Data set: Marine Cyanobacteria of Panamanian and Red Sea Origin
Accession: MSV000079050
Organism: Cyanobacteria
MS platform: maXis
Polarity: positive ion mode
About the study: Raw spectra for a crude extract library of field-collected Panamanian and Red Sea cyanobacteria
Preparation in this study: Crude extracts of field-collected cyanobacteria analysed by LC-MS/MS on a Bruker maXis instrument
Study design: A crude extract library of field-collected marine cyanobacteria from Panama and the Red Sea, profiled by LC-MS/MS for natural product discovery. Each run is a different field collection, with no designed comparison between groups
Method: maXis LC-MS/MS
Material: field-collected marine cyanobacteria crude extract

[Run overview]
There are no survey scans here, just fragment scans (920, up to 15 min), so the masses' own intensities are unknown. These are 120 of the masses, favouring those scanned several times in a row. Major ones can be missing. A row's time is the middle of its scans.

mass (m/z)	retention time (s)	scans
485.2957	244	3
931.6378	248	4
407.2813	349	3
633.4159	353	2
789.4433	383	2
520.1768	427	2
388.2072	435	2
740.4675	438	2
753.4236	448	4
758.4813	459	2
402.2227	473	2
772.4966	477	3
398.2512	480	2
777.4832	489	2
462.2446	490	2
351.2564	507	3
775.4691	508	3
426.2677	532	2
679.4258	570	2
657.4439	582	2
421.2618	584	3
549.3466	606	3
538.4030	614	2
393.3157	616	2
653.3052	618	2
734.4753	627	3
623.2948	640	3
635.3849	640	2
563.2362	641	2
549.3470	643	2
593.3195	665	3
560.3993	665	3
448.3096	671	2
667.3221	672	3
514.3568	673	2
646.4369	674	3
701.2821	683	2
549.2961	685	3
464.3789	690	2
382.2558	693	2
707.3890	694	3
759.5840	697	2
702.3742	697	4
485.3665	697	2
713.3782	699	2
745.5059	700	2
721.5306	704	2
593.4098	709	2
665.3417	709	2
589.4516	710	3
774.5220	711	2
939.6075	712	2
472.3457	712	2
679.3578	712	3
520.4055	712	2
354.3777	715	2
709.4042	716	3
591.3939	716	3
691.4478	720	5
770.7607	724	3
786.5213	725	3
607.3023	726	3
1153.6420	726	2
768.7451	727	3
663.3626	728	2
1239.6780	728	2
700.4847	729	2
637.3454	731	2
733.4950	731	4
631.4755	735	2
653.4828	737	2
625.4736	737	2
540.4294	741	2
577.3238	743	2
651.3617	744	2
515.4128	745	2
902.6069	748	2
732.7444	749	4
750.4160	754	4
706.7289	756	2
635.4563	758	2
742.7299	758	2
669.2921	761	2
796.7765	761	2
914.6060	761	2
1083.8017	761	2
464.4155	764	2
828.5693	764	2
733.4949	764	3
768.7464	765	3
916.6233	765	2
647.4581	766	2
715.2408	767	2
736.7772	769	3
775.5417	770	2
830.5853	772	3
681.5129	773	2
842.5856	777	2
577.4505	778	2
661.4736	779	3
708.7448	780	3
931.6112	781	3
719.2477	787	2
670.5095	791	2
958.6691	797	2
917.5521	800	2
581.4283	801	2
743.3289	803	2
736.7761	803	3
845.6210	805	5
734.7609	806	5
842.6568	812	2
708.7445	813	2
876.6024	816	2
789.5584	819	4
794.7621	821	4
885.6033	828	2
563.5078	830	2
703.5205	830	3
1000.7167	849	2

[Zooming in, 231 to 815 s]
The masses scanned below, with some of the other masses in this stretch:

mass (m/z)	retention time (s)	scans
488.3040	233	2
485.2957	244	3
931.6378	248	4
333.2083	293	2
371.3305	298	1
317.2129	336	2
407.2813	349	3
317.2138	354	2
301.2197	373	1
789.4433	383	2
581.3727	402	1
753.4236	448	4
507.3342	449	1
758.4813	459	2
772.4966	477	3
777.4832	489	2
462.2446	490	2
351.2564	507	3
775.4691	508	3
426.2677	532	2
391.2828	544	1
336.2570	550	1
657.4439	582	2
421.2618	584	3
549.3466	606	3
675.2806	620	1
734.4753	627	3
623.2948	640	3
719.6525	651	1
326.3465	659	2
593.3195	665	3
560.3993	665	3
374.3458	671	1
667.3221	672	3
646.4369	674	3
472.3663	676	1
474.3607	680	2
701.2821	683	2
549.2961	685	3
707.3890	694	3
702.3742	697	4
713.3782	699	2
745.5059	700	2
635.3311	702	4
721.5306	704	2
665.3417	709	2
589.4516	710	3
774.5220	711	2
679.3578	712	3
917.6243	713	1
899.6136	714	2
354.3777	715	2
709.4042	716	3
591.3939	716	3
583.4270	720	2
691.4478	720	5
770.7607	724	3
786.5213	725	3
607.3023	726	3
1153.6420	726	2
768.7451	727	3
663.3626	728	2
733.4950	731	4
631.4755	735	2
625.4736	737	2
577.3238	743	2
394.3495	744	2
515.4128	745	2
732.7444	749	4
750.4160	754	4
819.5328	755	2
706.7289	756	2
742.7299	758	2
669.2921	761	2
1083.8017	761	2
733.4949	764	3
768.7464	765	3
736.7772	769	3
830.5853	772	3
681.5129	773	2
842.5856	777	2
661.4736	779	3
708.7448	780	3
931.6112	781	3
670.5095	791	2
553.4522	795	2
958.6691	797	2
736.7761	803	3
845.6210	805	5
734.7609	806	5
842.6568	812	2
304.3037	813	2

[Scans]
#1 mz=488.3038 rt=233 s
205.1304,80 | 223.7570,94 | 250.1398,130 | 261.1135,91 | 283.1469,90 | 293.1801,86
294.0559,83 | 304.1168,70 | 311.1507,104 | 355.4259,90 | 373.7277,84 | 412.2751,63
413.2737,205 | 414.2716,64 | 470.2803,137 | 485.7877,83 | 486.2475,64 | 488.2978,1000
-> Ion formula probably C26H43NNaO6+. This scan alone may not settle the call. Confidence 0.88.

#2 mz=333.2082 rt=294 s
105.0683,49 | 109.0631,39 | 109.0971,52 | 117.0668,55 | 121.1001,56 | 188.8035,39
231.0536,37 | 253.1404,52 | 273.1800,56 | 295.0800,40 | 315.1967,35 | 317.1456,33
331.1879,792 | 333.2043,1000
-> Ion formula probably C20H29O4+. This scan alone may not settle the call.

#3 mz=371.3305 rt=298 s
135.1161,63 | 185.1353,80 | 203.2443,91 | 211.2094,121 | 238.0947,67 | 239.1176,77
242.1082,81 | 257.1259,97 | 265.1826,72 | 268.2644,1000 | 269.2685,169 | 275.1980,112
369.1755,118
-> Ion formula probably C21H43N2O3+. This scan alone may not settle the call. Confidence 0.70.

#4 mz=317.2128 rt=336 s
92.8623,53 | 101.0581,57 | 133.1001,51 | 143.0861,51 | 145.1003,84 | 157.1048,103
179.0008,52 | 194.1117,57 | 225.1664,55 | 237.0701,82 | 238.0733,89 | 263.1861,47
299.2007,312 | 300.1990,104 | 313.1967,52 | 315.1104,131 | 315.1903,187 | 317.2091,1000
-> Ion formula probably C20H29O3+.

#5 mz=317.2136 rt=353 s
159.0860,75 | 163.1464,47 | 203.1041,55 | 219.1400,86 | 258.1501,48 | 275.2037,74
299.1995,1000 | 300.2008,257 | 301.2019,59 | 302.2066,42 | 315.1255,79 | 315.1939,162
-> Ion formula probably C20H29O3+. This scan alone may not settle the call. Confidence 0.69.
Ranked candidates for C20H28O3 [M+H]+:
  Gestronol, CC(=O)C1(O)CCC2C3CCC4=CC(=O)CCC4C3CCC21C: 0.20
  none of these: 0.80

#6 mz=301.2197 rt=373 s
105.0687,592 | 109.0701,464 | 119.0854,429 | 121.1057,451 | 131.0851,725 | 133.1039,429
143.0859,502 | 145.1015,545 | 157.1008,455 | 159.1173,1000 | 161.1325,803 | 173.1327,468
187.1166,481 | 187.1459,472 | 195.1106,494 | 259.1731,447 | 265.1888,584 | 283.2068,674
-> Ion formula probably C20H29O2+. Confidence 0.53.

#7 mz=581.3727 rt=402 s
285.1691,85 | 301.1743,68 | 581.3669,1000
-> Ion formula probably C30H54NaO9+. This scan alone may not settle the call. Confidence 0.69.
Ranked candidates for C30H54O9 [M+Na]+:
  Anapoe-X-114, CC(C)(C)CC(C)(C)c1ccc(OCCOCCOCCOCCOCCOCCOCCOCCO)cc1: 0.24
  CCCCCCCCc1ccc(OCCOCCOCCOCCOCCOCCOCCOCCO)cc1: 0.08
  none of these: 0.68

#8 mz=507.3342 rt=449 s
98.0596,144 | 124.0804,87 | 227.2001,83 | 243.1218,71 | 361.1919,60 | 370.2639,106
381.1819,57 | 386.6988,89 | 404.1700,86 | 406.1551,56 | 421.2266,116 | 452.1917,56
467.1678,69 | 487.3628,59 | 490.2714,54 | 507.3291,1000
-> Ion formula probably C29H47O7+. This scan alone may not settle the call.

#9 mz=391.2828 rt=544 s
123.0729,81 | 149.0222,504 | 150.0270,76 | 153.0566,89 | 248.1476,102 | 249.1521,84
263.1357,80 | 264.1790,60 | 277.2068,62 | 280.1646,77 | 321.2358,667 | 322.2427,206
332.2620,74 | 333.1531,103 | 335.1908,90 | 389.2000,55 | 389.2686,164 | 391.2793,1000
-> Ion formula probably C22H40NaO4+. This ion alone may not settle the call.

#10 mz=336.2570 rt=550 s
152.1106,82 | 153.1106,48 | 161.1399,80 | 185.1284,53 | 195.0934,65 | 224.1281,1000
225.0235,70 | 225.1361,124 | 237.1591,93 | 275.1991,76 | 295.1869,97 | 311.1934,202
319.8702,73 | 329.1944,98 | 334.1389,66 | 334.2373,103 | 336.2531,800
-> Ion formula probably C20H34NO3+. This scan alone may not settle the call. Confidence 0.76.

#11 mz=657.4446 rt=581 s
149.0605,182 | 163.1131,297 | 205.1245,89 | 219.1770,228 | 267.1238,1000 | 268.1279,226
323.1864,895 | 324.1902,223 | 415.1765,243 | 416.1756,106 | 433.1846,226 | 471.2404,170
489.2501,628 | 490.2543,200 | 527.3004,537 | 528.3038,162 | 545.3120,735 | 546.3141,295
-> Tentatively CC(C)(C)c1cc(CCC(=O)OCC(CO)(CO)COC(=O)CCc2cc(C(C)(C)C)c(O)c(C(C)(C)C)c2)cc(C(C)(C)C)c1O (C39H60O8, [M+H]+). Confidence 0.58.
Ranked candidates for C39H60O8 [M+H]+:
  CC(C)(C)c1cc(CCC(=O)OCC(CO)(CO)COC(=O)CCc2cc(C(C)(C)C)c(O)c(C(C)(C)C)c2)cc(C(C)(C)C)c1O: 0.58
  CC(C)(C)c1cc(CCC(=O)OCC(C)(COC(=O)CCc2cc(C(C)(C)C)c(O)c(C(C)(C)C)c2)C(O)O)cc(C(C)(C)C)c1O: 0.04
  none of these: 0.38

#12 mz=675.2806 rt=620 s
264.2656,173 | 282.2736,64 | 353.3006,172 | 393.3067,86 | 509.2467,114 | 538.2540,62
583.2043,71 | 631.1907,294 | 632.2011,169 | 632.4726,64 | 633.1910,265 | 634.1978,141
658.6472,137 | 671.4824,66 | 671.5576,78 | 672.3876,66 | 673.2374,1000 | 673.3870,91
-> Ion formula probably C37H40N4NaO7+. This ion alone may not settle the call. Some main peaks are unassigned, so the spectrum may be mixed.

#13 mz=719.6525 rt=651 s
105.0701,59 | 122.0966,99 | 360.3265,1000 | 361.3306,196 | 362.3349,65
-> Ion formula probably C48H83N2O2+. This scan alone may not settle the call. Confidence 0.67.

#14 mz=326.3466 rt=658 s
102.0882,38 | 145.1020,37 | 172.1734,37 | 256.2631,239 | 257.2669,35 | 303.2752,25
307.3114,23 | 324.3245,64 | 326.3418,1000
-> Ion C21H44NO+, likely [M+H]+ of C21H43NO; structure open. Confidence 0.94. Likely class: Fatty Acyls.
Ranked candidates for C21H43NO [M+H]+:
  amylamine-C16:0, CCCCCCCCCCCCCCCC(=O)NCCCCC: 0.16
  N-(3-methylbutyl)hexadecanamide, CCCCCCCCCCCCCCCC(=O)NCCC(C)C: 0.10
  CCCCCCCCCCCCCCCC(=O)NCC(C)CC (in silico): 0.06
  none of these: 0.68

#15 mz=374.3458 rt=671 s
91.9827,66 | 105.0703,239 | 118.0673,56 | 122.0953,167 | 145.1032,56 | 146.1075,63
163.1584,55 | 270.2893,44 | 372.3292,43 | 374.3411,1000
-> Ion formula probably C25H44NO+. Confidence 0.55.
Ranked candidates for C25H43NO [M+H]+:
  CCCCCCCCCCCCCCCCC(=O)NCCc1ccccc1 (in silico): 0.11
  none of these: 0.89

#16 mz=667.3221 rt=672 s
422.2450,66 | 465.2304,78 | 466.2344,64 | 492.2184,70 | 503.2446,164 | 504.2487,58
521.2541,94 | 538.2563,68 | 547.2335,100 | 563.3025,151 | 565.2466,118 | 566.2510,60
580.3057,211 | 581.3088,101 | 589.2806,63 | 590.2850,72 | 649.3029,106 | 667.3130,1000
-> Ion formula probably C38H43N4O7+. Confidence 0.55.

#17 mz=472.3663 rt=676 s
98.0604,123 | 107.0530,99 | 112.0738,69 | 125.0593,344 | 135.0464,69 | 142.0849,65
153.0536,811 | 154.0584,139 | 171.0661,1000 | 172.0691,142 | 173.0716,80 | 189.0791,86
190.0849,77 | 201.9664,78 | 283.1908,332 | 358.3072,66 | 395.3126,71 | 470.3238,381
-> Ion C26H50NO6+, likely [M+NH4]+ of C26H46O6; structure open. Confidence 0.86.

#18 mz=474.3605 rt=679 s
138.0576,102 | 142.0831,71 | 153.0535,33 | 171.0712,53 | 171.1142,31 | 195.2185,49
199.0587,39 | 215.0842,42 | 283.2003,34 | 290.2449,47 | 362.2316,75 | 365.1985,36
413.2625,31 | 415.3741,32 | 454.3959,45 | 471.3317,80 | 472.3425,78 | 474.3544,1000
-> Ion formula probably C29H48NO4+. This scan alone may not settle the call.

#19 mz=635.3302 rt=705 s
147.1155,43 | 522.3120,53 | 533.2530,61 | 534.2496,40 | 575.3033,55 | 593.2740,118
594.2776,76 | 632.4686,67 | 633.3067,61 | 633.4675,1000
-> Ion formula probably C38H43N4O5+. This scan alone may not settle the call.

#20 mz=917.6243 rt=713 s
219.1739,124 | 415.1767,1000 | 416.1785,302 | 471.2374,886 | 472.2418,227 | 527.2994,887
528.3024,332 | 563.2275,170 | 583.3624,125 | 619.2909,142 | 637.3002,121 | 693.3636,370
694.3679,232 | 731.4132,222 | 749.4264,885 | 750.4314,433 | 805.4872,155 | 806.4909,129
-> Tentatively CC(C)(C)c1cc(CCC(=O)OCC(CO)(COC(=O)CCc2cc(C(C)(C)C)c(O)c(C(C)(C)C)c2)COC(=O)CCc2cc(C(C)(C)C)c(O)c(C(C)(C)C)c2)cc(C(C)(C)C)c1O (C56H84O10, [M+H]+). Confidence 0.57.
Ranked candidates for C56H84O10 [M+H]+:
  CC(C)(C)c1cc(CCC(=O)OCC(CO)(COC(=O)CCc2cc(C(C)(C)C)c(O)c(C(C)(C)C)c2)COC(=O)CCc2cc(C(C)(C)C)c(O)c(C(C)(C)C)c2)cc(C(C)(C)C)c1O: 0.57
  none of these: 0.43

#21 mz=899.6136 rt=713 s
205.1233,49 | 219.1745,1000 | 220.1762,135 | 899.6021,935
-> Elutes with scan 20, and the two masses fit one molecule, C56H84O10, as [M+H]+ there and [M+H-H2O]+ here. That would make the ion C56H83O9+.
Ranked candidates for C56H84O10 [M+H-H2O]+:
  CC(C)(C)c1cc(CCC(=O)OCC(CO)(COC(=O)CCc2cc(C(C)(C)C)c(O)c(C(C)(C)C)c2)COC(=O)CCc2cc(C(C)(C)C)c(O)c(C(C)(C)C)c2)cc(C(C)(C)C)c1O: 0.32
  none of these: 0.68

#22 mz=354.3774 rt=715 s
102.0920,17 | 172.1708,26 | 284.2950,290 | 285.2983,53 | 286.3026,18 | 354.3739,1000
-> Ion C23H48NO+, likely [M+H]+ of C23H47NO; structure open. Confidence 0.98.

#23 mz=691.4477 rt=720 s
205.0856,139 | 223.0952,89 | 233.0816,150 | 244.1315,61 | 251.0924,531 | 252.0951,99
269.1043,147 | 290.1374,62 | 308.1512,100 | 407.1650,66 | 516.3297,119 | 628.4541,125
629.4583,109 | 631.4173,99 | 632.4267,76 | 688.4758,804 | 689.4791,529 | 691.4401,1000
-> Ion formula probably C37H64NaO10+.

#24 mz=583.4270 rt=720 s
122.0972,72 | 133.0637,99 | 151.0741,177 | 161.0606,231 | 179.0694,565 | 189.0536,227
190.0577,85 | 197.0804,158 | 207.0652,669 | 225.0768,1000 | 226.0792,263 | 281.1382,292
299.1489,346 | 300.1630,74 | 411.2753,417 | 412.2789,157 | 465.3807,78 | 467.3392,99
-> Ion formula probably C33H59O8+. This ion alone may not settle the call. Confidence 0.52.

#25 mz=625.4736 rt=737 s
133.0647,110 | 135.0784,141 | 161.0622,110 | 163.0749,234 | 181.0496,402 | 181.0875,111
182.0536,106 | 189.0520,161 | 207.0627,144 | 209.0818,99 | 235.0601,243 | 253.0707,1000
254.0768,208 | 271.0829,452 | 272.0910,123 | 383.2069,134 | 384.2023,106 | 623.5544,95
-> Ion formula probably C36H65O8+. Confidence 0.59.

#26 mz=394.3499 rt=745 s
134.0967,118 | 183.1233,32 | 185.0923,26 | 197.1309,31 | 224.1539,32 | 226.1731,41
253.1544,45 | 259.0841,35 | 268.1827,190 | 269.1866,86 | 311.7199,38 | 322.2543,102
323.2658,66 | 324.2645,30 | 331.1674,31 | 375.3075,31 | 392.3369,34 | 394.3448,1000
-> The ion is C28H44N+. This scan alone may not settle the call.

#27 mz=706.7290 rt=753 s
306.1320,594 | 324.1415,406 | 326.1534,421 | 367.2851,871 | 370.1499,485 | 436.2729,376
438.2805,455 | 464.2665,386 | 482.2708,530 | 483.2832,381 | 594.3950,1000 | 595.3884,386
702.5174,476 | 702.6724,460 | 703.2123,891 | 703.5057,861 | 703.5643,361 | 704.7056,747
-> Ion formula probably C46H93N2O2+. What was isolated is the M+1 isotope of that ion.

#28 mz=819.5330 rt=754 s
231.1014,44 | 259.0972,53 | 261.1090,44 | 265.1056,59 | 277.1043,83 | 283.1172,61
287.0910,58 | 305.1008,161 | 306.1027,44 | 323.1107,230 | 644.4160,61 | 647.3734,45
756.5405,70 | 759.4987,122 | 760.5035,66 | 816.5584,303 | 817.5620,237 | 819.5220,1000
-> Ion C44H76NaO12+, likely [M+Na]+ of C44H76O12; structure open. Confidence 0.76.

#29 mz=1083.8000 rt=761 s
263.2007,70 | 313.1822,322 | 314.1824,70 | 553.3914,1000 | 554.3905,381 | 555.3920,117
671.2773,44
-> Ion formula probably C60H116NaO10S2+. This ion alone may not settle the call. Some main peaks are unassigned, so the spectrum may be mixed.

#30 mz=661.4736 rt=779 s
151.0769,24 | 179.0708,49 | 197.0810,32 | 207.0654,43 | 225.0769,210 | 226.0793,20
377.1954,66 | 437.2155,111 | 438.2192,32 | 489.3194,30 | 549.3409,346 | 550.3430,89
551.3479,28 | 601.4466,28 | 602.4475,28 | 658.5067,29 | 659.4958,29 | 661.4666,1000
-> Ion formula probably C37H66NaO8+. Confidence 0.57.

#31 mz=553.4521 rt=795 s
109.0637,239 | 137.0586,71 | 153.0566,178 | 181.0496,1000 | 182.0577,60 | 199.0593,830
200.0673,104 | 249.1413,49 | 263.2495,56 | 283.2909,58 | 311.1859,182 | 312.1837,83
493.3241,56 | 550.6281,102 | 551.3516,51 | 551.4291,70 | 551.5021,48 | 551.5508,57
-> Ion C33H61O6+, likely [M+H]+ of C33H60O6; structure open. This scan alone may not settle the call. Confidence 0.73.
Ranked candidates for C33H60O6 [M+H]+:
  tris(2-ethylhexyl) cyclohexane-1,2,4-tricarboxylate, CCCCC(CC)COC(=O)C1CCC(C(=O)OCC(CC)CCCC)C(C(=O)OCC(CC)CCCC)C1: 0.13
  tris(2-ethylhexyl) cyclohexane-1,2,3-tricarboxylate, CCCCC(CC)COC(=O)C1CCCC(C(=O)OCC(CC)CCCC)C1C(=O)OCC(CC)CCCC: 0.10
  trioctyl cyclohexane-1,3,5-tricarboxylate, CCCCCCCCOC(=O)C1CC(C(=O)OCCCCCCCC)CC(C(=O)OCCCCCCCC)C1: 0.05
  tris(2-ethylhexyl) cyclohexane-1,3,5-tricarboxylate, CCCCC(CC)COC(=O)C1CC(C(=O)OCC(CC)CCCC)CC(C(=O)OCC(CC)CCCC)C1: 0.03
  none of these: 0.69

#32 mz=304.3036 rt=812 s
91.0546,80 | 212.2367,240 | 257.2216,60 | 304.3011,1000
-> Ion formula probably C21H38N+. Confidence 0.64.

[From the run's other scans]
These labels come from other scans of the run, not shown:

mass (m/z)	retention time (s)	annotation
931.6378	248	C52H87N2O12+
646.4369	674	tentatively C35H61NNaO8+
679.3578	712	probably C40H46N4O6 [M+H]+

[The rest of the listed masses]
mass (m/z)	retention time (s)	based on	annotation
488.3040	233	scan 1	tentatively C26H43NNaO6+
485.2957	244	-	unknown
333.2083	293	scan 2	tentatively C20H29O4+
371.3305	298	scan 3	tentatively C21H43N2O3+
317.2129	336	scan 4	tentatively C20H29O3+
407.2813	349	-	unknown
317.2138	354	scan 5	tentatively C20H29O3+
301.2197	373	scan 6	tentatively C20H29O2+
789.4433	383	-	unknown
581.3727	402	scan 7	tentatively C30H54NaO9+, in a PEG-type series, so probably a contaminant
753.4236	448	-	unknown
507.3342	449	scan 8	tentatively C29H47O7+, in a PEG-type series, so probably a contaminant
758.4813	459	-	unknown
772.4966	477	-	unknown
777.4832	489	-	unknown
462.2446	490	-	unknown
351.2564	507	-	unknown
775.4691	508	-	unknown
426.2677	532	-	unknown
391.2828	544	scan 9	tentatively C22H40NaO4+
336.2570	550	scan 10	tentatively C20H34NO3+
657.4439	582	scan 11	tentatively CC(C)(C)c1cc(CCC(=O)OCC(CO)(CO)COC(=O)CCc2cc(C(C)(C)C)c(O)c(C(C)(C)C)c2)cc(C(C)(C)C)c1O, C39H60O8 [M+H]+, usually a lab contaminant
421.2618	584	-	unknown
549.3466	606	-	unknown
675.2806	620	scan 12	tentatively C37H40N4NaO7+ (the spectrum may be mixed)
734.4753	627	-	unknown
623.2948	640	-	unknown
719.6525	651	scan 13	tentatively C48H83N2O2+
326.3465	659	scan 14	probably C21H43NO [M+H]+
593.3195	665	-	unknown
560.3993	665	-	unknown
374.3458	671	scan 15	tentatively C25H44NO+
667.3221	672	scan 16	tentatively C38H43N4O7+
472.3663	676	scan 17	probably C26H46O6 [M+NH4]+
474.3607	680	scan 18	tentatively C29H48NO4+
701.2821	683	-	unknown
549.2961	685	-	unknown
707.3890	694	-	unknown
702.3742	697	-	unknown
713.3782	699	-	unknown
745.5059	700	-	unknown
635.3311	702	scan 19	tentatively C38H43N4O5+
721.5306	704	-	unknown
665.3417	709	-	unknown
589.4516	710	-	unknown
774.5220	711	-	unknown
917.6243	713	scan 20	tentatively CC(C)(C)c1cc(CCC(=O)OCC(CO)(COC(=O)CCc2cc(C(C)(C)C)c(O)c(C(C)(C)C)c2)COC(=O)CCc2cc(C(C)(C)C)c(O)c(C(C)(C)C)c2)cc(C(C)(C)C)c1O, C56H84O10 [M+H]+, usually a lab contaminant
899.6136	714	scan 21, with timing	probably [M+H-H2O]+ of the molecule that gives 917.6243 (C56H84O10), usually a lab contaminant
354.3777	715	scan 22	probably C23H47NO [M+H]+
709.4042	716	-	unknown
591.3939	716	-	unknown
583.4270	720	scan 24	tentatively C33H59O8+
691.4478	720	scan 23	tentatively C37H64NaO10+
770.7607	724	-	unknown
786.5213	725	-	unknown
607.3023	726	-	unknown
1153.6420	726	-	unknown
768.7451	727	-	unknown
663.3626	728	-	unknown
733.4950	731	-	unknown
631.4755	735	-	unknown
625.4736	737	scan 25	tentatively C36H65O8+
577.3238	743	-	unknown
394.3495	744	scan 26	probably C28H44N+
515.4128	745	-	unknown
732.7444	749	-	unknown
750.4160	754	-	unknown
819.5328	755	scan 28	probably C44H76O12 [M+Na]+
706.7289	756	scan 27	perhaps an isotope peak of C46H93N2O2+
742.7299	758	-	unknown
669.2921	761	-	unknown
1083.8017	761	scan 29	tentatively C60H116NaO10S2+ (the spectrum may be mixed)
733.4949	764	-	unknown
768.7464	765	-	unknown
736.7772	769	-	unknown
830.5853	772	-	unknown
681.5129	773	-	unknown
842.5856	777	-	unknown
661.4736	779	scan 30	tentatively C37H66NaO8+
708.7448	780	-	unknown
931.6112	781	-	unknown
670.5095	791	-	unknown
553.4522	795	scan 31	probably C33H60O6 [M+H]+
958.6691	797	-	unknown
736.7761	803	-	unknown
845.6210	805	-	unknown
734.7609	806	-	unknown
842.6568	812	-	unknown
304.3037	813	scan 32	tentatively C21H38N+

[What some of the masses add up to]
- At 713 s, 2 masses probably come from one molecule, tentatively CC(C)(C)c1cc(CCC(=O)OCC(CO)(COC(=O)CCc2cc(C(C)(C)C)c(O)c(C(C)(C)C)c2)COC(=O)CCc2cc(C(C)(C)C)c(O)c(C(C)(C)C)c2)cc(C(C)(C)C)c1O (C56H84O10), usually a lab contaminant: 917.6243 [M+H]+ and 899.6136 [M+H-H2O]+.